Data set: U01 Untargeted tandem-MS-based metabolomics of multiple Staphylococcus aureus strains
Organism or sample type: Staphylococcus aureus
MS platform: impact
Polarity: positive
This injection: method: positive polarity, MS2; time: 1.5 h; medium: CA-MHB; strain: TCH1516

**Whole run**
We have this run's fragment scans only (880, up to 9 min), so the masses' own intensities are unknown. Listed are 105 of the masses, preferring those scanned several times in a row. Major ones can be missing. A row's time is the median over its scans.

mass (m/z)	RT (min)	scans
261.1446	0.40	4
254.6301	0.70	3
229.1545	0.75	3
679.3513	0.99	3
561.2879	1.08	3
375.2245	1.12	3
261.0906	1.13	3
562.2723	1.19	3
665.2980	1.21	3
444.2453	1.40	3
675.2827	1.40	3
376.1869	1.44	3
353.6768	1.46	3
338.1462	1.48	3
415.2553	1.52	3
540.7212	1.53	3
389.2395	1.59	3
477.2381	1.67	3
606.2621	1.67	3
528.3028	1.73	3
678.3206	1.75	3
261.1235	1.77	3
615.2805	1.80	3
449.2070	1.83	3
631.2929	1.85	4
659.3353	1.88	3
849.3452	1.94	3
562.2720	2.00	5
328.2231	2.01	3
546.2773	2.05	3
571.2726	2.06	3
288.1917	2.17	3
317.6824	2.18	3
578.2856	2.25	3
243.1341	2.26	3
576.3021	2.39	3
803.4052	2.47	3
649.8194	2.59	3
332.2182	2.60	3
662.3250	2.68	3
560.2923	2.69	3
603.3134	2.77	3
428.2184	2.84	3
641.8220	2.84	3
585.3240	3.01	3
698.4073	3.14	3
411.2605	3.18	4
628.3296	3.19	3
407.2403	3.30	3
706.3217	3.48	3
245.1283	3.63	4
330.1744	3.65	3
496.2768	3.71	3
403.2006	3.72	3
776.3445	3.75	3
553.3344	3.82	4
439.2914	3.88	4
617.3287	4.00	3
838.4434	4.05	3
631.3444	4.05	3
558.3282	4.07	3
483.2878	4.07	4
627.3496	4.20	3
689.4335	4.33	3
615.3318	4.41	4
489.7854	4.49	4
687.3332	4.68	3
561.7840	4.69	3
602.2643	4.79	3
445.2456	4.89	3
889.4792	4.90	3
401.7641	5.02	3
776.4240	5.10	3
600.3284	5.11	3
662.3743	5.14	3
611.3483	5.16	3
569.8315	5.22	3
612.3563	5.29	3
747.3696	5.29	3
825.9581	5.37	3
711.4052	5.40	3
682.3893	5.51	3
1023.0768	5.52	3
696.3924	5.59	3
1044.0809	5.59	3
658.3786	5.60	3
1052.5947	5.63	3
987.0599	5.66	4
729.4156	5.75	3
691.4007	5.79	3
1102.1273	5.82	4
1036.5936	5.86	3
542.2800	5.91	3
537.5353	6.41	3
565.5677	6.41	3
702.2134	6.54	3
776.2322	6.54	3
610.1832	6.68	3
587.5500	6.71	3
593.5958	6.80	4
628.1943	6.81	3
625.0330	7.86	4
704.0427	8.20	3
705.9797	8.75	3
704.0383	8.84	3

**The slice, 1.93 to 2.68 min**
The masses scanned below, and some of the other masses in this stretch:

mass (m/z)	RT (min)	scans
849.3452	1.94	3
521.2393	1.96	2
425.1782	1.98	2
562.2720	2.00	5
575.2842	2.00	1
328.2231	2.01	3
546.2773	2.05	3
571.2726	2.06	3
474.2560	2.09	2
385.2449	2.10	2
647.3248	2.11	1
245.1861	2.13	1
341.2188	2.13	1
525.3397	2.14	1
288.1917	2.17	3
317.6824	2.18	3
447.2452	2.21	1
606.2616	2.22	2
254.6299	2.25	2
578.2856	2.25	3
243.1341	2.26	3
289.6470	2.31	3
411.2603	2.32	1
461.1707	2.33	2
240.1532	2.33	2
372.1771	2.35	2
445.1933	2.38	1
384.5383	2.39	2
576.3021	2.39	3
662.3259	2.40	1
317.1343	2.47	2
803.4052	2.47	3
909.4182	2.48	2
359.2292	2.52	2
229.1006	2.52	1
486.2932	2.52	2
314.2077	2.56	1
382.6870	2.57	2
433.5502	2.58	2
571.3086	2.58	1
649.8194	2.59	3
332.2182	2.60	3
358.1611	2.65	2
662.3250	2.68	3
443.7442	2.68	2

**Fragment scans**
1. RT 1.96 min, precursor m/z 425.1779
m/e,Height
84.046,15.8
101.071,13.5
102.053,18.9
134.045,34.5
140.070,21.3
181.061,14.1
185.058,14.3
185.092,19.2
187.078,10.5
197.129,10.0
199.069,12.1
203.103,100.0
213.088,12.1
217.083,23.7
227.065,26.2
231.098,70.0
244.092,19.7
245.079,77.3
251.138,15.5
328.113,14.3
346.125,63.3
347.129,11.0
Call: Losses from the precursor: C12H20O10 to 101.071. Fragments with one fitting formula: 102.053 C4H8NO2+, 101.071 C4H9N2O+.

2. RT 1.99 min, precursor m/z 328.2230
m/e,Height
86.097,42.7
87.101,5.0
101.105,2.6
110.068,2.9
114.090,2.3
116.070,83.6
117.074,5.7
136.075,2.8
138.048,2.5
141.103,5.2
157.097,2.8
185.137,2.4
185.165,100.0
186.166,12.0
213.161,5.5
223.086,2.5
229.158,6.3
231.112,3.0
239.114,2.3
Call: C16H30N3O4+; most likely C16H29N3O4 as [M+H]+. No structure assigned. Estimated probability 0.94.
Peaks:
m/z 86.097 C5H12N+
m/z 116.070 C5H10NO2+
m/z 141.103 C7H13N2O+
m/z 185.165 C10H21N2O+
m/z 213.161 C11H21N2O2+
Ranked candidates for C16H29N3O4 [M+H]+:
Ile-Val-Pro, CCC(C)C(N)C(=O)NC(C(=O)N1CCCC1C(=O)O)C(C)C, p=10%
Val-Ile-Pro, CCC(C)C(NC(=O)C(N)C(C)C)C(=O)N1CCCC1C(=O)O, p=8%
Leu-Val-Pro, CC(C)CC(N)C(=O)NC(C(=O)N1CCCC1C(=O)O)C(C)C, p=6%
Val-Leu-Pro, CC(C)CC(NC(=O)C(N)C(C)C)C(=O)N1CCCC1C(=O)O, p=4%
other, p=72%

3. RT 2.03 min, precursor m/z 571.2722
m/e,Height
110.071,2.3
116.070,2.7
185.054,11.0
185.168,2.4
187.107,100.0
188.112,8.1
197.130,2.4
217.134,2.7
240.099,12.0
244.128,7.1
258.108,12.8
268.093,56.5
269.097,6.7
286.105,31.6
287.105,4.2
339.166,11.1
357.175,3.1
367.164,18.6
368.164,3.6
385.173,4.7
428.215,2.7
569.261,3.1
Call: C24H39N6O10+; most likely C24H38N6O10 as [M+H]+. No structure assigned. Estimated probability 0.81.
Peaks:
m/z 185.054 C7H9N2O4+
m/z 187.107 C8H15N2O3+
m/z 244.128 C10H18N3O4+
m/z 258.108 C10H16N3O5+
m/z 268.093 C11H14N3O5+
m/z 367.164 C21H23N2O4+

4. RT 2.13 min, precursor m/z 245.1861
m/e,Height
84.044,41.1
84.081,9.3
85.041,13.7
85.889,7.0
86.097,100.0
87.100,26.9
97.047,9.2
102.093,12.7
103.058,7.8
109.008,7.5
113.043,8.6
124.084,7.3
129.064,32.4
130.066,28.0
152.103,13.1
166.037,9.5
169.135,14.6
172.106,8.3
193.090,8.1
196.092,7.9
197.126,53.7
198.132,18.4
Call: Ion formula probably C12H25N2O3+. Estimated probability 0.65.
Peaks:
m/z 84.044 C4H6NO+
m/z 84.081 C5H10N+
m/z 86.097 C5H12N+
m/z 129.064 C5H9N2O2+
m/z 130.066 C9H8N+
m/z 197.126 C10H17N2O2+

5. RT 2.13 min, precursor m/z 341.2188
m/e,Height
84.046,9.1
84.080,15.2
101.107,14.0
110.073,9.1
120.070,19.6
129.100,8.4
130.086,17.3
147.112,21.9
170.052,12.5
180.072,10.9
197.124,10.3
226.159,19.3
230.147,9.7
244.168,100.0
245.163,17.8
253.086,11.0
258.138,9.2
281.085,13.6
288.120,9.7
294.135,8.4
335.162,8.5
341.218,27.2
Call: C16H29N4O4+; most likely C16H28N4O4 as [M+H]+. No structure assigned. A better scan would help confirm this. Estimated probability 0.77.
Peaks:
m/z 84.080 C5H10N+
m/z 101.107 C5H13N2+
m/z 130.086 C6H12NO2+
m/z 147.112 C6H15N2O2+
m/z 197.124 C5H17N4O4+
m/z 245.163 C15H21N2O+
m/z 341.218 precursor
Ranked candidates for C16H28N4O4 [M+H]+:
prolylprolyllysine, NCCCCC(NC(=O)C1CCCN1C(=O)C1CCCN1)C(=O)O, p=31%
other, p=69%

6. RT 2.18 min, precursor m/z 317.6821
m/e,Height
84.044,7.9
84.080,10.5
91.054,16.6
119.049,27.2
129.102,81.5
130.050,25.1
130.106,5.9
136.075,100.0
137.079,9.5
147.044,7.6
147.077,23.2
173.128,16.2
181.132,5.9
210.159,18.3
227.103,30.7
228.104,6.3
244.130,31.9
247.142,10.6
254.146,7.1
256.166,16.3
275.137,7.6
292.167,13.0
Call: Fragments with one fitting formula: 91.054 C7H7+, 84.080 C5H10N+, 84.044 C4H6NO+.

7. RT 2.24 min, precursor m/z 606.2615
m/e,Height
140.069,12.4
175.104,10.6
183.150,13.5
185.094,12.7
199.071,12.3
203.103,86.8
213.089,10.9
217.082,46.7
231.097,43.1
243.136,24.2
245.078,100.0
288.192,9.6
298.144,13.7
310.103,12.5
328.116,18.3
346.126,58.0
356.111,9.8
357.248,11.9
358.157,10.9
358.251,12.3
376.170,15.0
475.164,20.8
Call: C24H40N5O13+; most likely C24H39N5O13 as [M+H]+. No structure assigned. A better scan would help confirm this. Estimated probability 0.92.
Peaks:
m/z 183.150 C10H19N2O+
m/z 199.071 C8H11N2O4+
m/z 203.103 C8H15N2O4+
m/z 217.082 C8H13N2O5+
m/z 231.097 C9H15N2O5+
m/z 245.078 C9H13N2O6+
m/z 288.192 C13H26N3O4+
m/z 298.144 C18H20NO3+
m/z 310.103 C13H16N3O6+
m/z 346.126 C13H20N3O8+
m/z 356.111 C14H18N3O8+
m/z 357.248 C17H33N4O4+
m/z 475.164 C18H27N4O11+

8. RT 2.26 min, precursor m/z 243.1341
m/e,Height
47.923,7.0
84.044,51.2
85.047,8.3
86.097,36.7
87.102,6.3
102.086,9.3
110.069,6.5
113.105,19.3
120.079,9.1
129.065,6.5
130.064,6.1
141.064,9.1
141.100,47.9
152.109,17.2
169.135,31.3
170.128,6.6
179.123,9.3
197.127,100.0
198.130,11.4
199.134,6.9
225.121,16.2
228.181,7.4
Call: C11H19N2O4+; most likely C11H18N2O4 as [M+H]+. No structure assigned. Estimated probability 0.83.
Peaks:
m/z 84.044 C4H6NO+
m/z 86.097 C5H12N+
m/z 120.079 C8H10N+
m/z 129.065 C5H9N2O2+
m/z 130.064 C9H8N+
m/z 197.127 C10H17N2O2+
m/z 225.121 C11H17N2O3+
Ranked candidates for C11H18N2O4 [M+H]+:
Pyroglutamylleucine, CC(C)CC(NC(=O)C1CCC(=O)N1)C(=O)O, p=38%
PyroglutamylIsoleucine, CCC(C)C(NC(=O)C1CCC(=O)N1)C(=O)O, p=4%
CC(C)CC1NC(=O)CNC(=O)C(C)OC1=O (in silico), p=3%
other, p=55%

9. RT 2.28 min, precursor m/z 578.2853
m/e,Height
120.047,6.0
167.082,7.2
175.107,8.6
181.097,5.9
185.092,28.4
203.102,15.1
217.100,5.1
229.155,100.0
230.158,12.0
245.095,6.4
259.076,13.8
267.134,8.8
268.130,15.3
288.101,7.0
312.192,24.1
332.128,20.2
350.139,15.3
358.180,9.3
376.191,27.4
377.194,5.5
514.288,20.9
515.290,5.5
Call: C24H44N5O9S+; most likely C24H43N5O9S as [M+H]+. No structure assigned. Estimated probability 0.87.
Peaks:
m/z 120.047 C4H10NOS+
m/z 167.082 C8H11N2O2+
m/z 175.107 C7H15N2O3+
m/z 181.097 C9H13N2O2+
m/z 185.092 C8H13N2O3+
m/z 203.102 C8H15N2O4+
m/z 229.155 C11H21N2O3+
m/z 267.134 C13H19N2O4+
m/z 332.128 C13H22N3O5S+
m/z 350.139 C13H24N3O6S+

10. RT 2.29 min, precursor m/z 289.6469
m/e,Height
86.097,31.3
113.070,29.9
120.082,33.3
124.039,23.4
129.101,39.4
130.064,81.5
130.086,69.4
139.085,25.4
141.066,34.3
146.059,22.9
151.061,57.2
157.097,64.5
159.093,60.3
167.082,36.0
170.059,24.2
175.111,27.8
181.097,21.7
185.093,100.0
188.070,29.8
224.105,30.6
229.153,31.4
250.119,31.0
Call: Fragments with one fitting formula: 86.097 C5H12N+.

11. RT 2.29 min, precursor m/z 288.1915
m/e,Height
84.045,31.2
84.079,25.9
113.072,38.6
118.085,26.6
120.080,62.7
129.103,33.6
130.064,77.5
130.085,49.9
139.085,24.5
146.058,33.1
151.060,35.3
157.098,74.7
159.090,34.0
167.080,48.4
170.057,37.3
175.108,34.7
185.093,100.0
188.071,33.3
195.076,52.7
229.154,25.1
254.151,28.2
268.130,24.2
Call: C13H26N3O4+; most likely C13H25N3O4 as [M+H]+. No structure assigned. A better scan would help confirm this. Estimated probability 0.83.
Peaks:
m/z 84.045 C4H6NO+
m/z 113.072 C5H9N2O+
m/z 120.080 C8H10N+
m/z 129.103 C6H13N2O+
m/z 130.064 C9H8N+
m/z 130.085 C6H12NO2+
m/z 146.058 C9H8NO+
m/z 157.098 C7H13N2O2+
m/z 159.090 C10H11N2+
m/z 175.108 C7H15N2O3+
m/z 185.093 C8H13N2O3+
m/z 229.154 C11H21N2O3+
m/z 254.151 C12H20N3O3+
Ranked candidates for C13H25N3O4 [M+H]+:
Leu-Gly-Val, CC(C)CC(N)C(=O)NCC(=O)NC(C(=O)O)C(C)C, p=16%
Ile-Gly-Val, CCC(C)C(N)C(=O)NCC(=O)NC(C(=O)O)C(C)C, p=6%
Gly-Ile-Val, CCC(C)C(NC(=O)CN)C(=O)NC(C(=O)O)C(C)C, p=6%
Gly-Leu-Val, CC(C)CC(NC(=O)CN)C(=O)NC(C(=O)O)C(C)C, p=4%
other, p=68%

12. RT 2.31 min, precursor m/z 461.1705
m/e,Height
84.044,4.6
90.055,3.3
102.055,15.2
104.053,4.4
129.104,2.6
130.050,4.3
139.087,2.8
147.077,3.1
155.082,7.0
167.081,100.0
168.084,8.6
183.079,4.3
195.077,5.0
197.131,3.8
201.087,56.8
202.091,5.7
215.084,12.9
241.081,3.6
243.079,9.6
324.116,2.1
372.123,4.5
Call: Ion formula probably C18H29N4O8S+. Estimated probability 0.85.
Peaks:
m/z 84.044 C4H6NO+
m/z 102.055 C4H8NO2+
m/z 104.053 C4H10NS+
m/z 130.050 C5H8NO3+
m/z 155.082 C7H11N2O2+
m/z 167.081 C8H11N2O2+
m/z 195.077 C9H11N2O3+
m/z 201.087 C8H13N2O4+
m/z 372.123 C15H22N3O6S+

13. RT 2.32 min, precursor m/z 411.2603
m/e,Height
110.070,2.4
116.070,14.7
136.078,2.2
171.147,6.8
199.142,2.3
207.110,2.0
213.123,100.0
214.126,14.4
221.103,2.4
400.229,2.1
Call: [M+H]+ of C20H34N4O5; probably CC(C)C(N)C(=O)NC(C(=O)N1CCCC1C(=O)N1CCCC1C(=O)O)C(C)C or a near isomer. Estimated probability 0.77. Likely class: Polypeptides.
Peaks:
m/z 116.070 C5H10NO2+
m/z 213.123 C10H17N2O3+

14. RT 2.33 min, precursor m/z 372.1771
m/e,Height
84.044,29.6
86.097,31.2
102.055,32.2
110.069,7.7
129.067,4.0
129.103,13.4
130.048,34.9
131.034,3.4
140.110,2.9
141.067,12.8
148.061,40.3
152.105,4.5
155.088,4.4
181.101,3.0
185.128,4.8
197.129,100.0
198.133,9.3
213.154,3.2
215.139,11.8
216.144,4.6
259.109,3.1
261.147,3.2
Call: C16H26N3O7+; most likely C16H25N3O7 as [M+H]+. No structure assigned. Estimated probability 0.89.
Peaks:
m/z 84.044 C4H6NO+
m/z 86.097 C5H12N+
m/z 102.055 C4H8NO2+
m/z 129.103 C6H13N2O+
m/z 130.048 C5H8NO3+
m/z 141.067 C6H9N2O2+
m/z 148.061 C5H10NO4+
m/z 185.128 C9H17N2O2+
m/z 197.129 C10H17N2O2+
m/z 215.139 C10H19N2O3+
Ranked candidates:
CC(C)CC(NC(=O)C1CCC(=O)N1)C(=O)NC(CCC(=O)O)C(=O)O as [M+H]+ (in silico), p=15%
Glu-Leu-Glu, CC(C)CC(NC(=O)C(N)CCC(=O)O)C(=O)NC(CCC(=O)O)C(=O)O as [M+H-H2O]+, p=10%
other, p=75%

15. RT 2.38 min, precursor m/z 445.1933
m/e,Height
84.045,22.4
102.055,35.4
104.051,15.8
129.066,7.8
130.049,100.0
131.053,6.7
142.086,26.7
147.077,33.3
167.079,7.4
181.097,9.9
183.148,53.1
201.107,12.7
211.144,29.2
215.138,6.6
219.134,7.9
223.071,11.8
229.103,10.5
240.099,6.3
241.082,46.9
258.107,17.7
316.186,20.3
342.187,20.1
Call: Fragments with one fitting formula: 102.055 C4H8NO2+, 84.045 C4H6NO+.

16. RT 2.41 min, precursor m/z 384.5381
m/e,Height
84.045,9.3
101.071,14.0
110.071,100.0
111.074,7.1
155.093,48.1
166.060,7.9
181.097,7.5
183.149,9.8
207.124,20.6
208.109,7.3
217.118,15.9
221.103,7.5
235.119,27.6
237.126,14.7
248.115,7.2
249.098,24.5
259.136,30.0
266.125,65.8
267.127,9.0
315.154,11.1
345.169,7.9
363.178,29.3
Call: Fragments with one fitting formula: 101.071 C4H9N2O+, 84.045 C4H6NO+.

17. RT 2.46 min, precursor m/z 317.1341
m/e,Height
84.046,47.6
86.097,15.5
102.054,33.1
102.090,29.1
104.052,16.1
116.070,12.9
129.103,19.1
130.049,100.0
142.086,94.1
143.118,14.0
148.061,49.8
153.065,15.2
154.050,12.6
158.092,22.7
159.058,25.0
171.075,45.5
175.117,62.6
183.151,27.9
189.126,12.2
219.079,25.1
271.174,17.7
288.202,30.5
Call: C13H21N2O7+; most likely C13H20N2O7 as [M+H]+. No structure assigned. Estimated probability 0.83.
Peaks:
m/z 84.046 C4H6NO+
m/z 86.097 C5H12N+
m/z 102.054 C4H8NO2+
m/z 102.090 C5H12NO+
m/z 116.070 C5H10NO2+
m/z 129.103 C6H13N2O+
m/z 130.049 C5H8NO3+
m/z 142.086 C7H12NO2+
m/z 143.118 C7H15N2O+
m/z 148.061 C5H10NO4+
m/z 153.065 C7H9N2O2+
m/z 154.050 C7H8NO3+
m/z 171.075 C7H11N2O3+

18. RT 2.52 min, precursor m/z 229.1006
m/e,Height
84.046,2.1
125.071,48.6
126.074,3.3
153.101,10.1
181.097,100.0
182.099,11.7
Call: [M+H]+ of C10H16N2O2S; a weak lead is cyclo(methionylpropyl), CSCCC1NC(=O)C2CCCN2C1=O or something close to it. Estimated probability 0.60.
Peaks:
m/z 125.071 C6H9N2O+
m/z 153.101 C8H13N2O+
m/z 181.097 C9H13N2O2+

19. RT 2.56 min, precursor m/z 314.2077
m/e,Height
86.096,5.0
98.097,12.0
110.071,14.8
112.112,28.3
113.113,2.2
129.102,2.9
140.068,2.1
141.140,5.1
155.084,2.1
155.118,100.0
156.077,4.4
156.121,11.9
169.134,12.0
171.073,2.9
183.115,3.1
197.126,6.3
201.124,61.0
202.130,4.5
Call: C15H28N3O4+; most likely C15H27N3O4 as [M+H]+. No structure assigned. Estimated probability 0.70.
Peaks:
m/z 86.096 C5H12N+
m/z 98.097 C6H12N+
m/z 110.071 C5H8N3+
m/z 112.112 C7H14N+
m/z 141.140 C8H17N2+
m/z 155.118 C8H15N2O+
m/z 169.134 C9H17N2O+
m/z 197.126 C10H17N2O2+
m/z 201.124 C9H17N2O3+

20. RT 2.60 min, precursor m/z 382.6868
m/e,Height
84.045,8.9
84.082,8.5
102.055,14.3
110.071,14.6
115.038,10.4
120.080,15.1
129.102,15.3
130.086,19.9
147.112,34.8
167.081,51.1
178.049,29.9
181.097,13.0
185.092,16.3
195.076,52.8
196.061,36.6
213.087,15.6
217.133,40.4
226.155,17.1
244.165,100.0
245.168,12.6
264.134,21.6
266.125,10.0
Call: Fragments with one fitting formula: 120.080 C8H10N+, 115.038 C5H7O3+, 102.055 C4H8NO2+, 84.082 C5H10N+, 84.045 C4H6NO+.

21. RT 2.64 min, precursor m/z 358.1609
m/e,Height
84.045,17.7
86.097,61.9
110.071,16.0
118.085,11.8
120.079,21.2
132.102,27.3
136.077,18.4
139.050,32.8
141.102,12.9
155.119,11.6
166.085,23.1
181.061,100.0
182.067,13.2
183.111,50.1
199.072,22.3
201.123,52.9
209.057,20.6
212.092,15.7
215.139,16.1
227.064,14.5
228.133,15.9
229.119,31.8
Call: Ion formula probably C15H24N3O7+. Estimated probability 0.76.
Peaks:
m/z 84.045 C4H6NO+
m/z 86.097 C5H12N+
m/z 110.071 C5H8N3+
m/z 118.085 C5H12NO2+
m/z 120.079 C8H10N+
m/z 132.102 C6H14NO2+
m/z 136.077 C8H10NO+
m/z 139.050 C6H7N2O2+
m/z 141.102 C7H13N2O+
m/z 155.119 C8H15N2O+
m/z 166.085 C9H12NO2+
m/z 181.061 C8H9N2O3+
m/z 183.111 C9H15N2O2+
m/z 199.072 C8H11N2O4+
m/z 201.123 C9H17N2O3+
m/z 209.057 C9H9N2O4+
m/z 212.092 C10H14NO4+
m/z 215.139 C10H19N2O3+
m/z 227.064 C9H11N2O5+
m/z 228.133 C10H18N3O3+
m/z 229.119 C10H17N2O4+

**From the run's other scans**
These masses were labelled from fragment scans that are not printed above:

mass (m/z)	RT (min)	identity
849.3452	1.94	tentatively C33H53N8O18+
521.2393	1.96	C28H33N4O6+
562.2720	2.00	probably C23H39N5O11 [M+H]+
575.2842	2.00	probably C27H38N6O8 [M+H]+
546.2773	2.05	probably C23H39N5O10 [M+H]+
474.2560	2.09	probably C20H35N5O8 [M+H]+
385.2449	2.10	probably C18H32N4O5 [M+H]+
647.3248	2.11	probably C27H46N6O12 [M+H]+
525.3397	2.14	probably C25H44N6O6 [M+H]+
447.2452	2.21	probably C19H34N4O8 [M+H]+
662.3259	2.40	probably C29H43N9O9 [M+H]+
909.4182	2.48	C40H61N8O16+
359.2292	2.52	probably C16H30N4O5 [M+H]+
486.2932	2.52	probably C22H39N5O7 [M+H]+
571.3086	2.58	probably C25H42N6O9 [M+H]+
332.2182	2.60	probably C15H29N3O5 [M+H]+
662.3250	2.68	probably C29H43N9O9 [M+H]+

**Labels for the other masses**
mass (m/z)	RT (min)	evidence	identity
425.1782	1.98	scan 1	unlabelled
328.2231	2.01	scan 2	probably C16H29N3O4 [M+H]+
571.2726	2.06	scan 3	probably C24H38N6O10 [M+H]+
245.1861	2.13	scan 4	tentatively C12H25N2O3+
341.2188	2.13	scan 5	probably C16H28N4O4 [M+H]+
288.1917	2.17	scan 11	probably C13H25N3O4 [M+H]+
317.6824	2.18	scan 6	unlabelled
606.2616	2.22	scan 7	probably C24H39N5O13 [M+H]+
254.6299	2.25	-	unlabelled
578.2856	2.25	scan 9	probably C24H43N5O9S [M+H]+
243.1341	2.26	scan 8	probably C11H18N2O4 [M+H]+
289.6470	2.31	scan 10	unlabelled
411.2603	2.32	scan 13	likely CC(C)C(N)C(=O)NC(C(=O)N1CCCC1C(=O)N1CCCC1C(=O)O)C(C)C or an isomer, C20H34N4O5 [M+H]+
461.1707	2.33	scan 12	tentatively C18H29N4O8S+
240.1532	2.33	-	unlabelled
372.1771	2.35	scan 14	probably C16H25N3O7 [M+H]+
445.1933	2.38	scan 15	unlabelled
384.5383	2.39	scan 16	unlabelled
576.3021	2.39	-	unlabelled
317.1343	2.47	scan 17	probably C13H20N2O7 [M+H]+
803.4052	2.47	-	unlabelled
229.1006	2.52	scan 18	tentatively cyclo(methionylpropyl) or an isomer, C10H16N2O2S [M+H]+
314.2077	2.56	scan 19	probably C15H27N3O4 [M+H]+
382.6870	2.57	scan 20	unlabelled
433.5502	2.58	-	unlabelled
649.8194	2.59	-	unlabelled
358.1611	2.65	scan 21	tentatively C15H24N3O7+
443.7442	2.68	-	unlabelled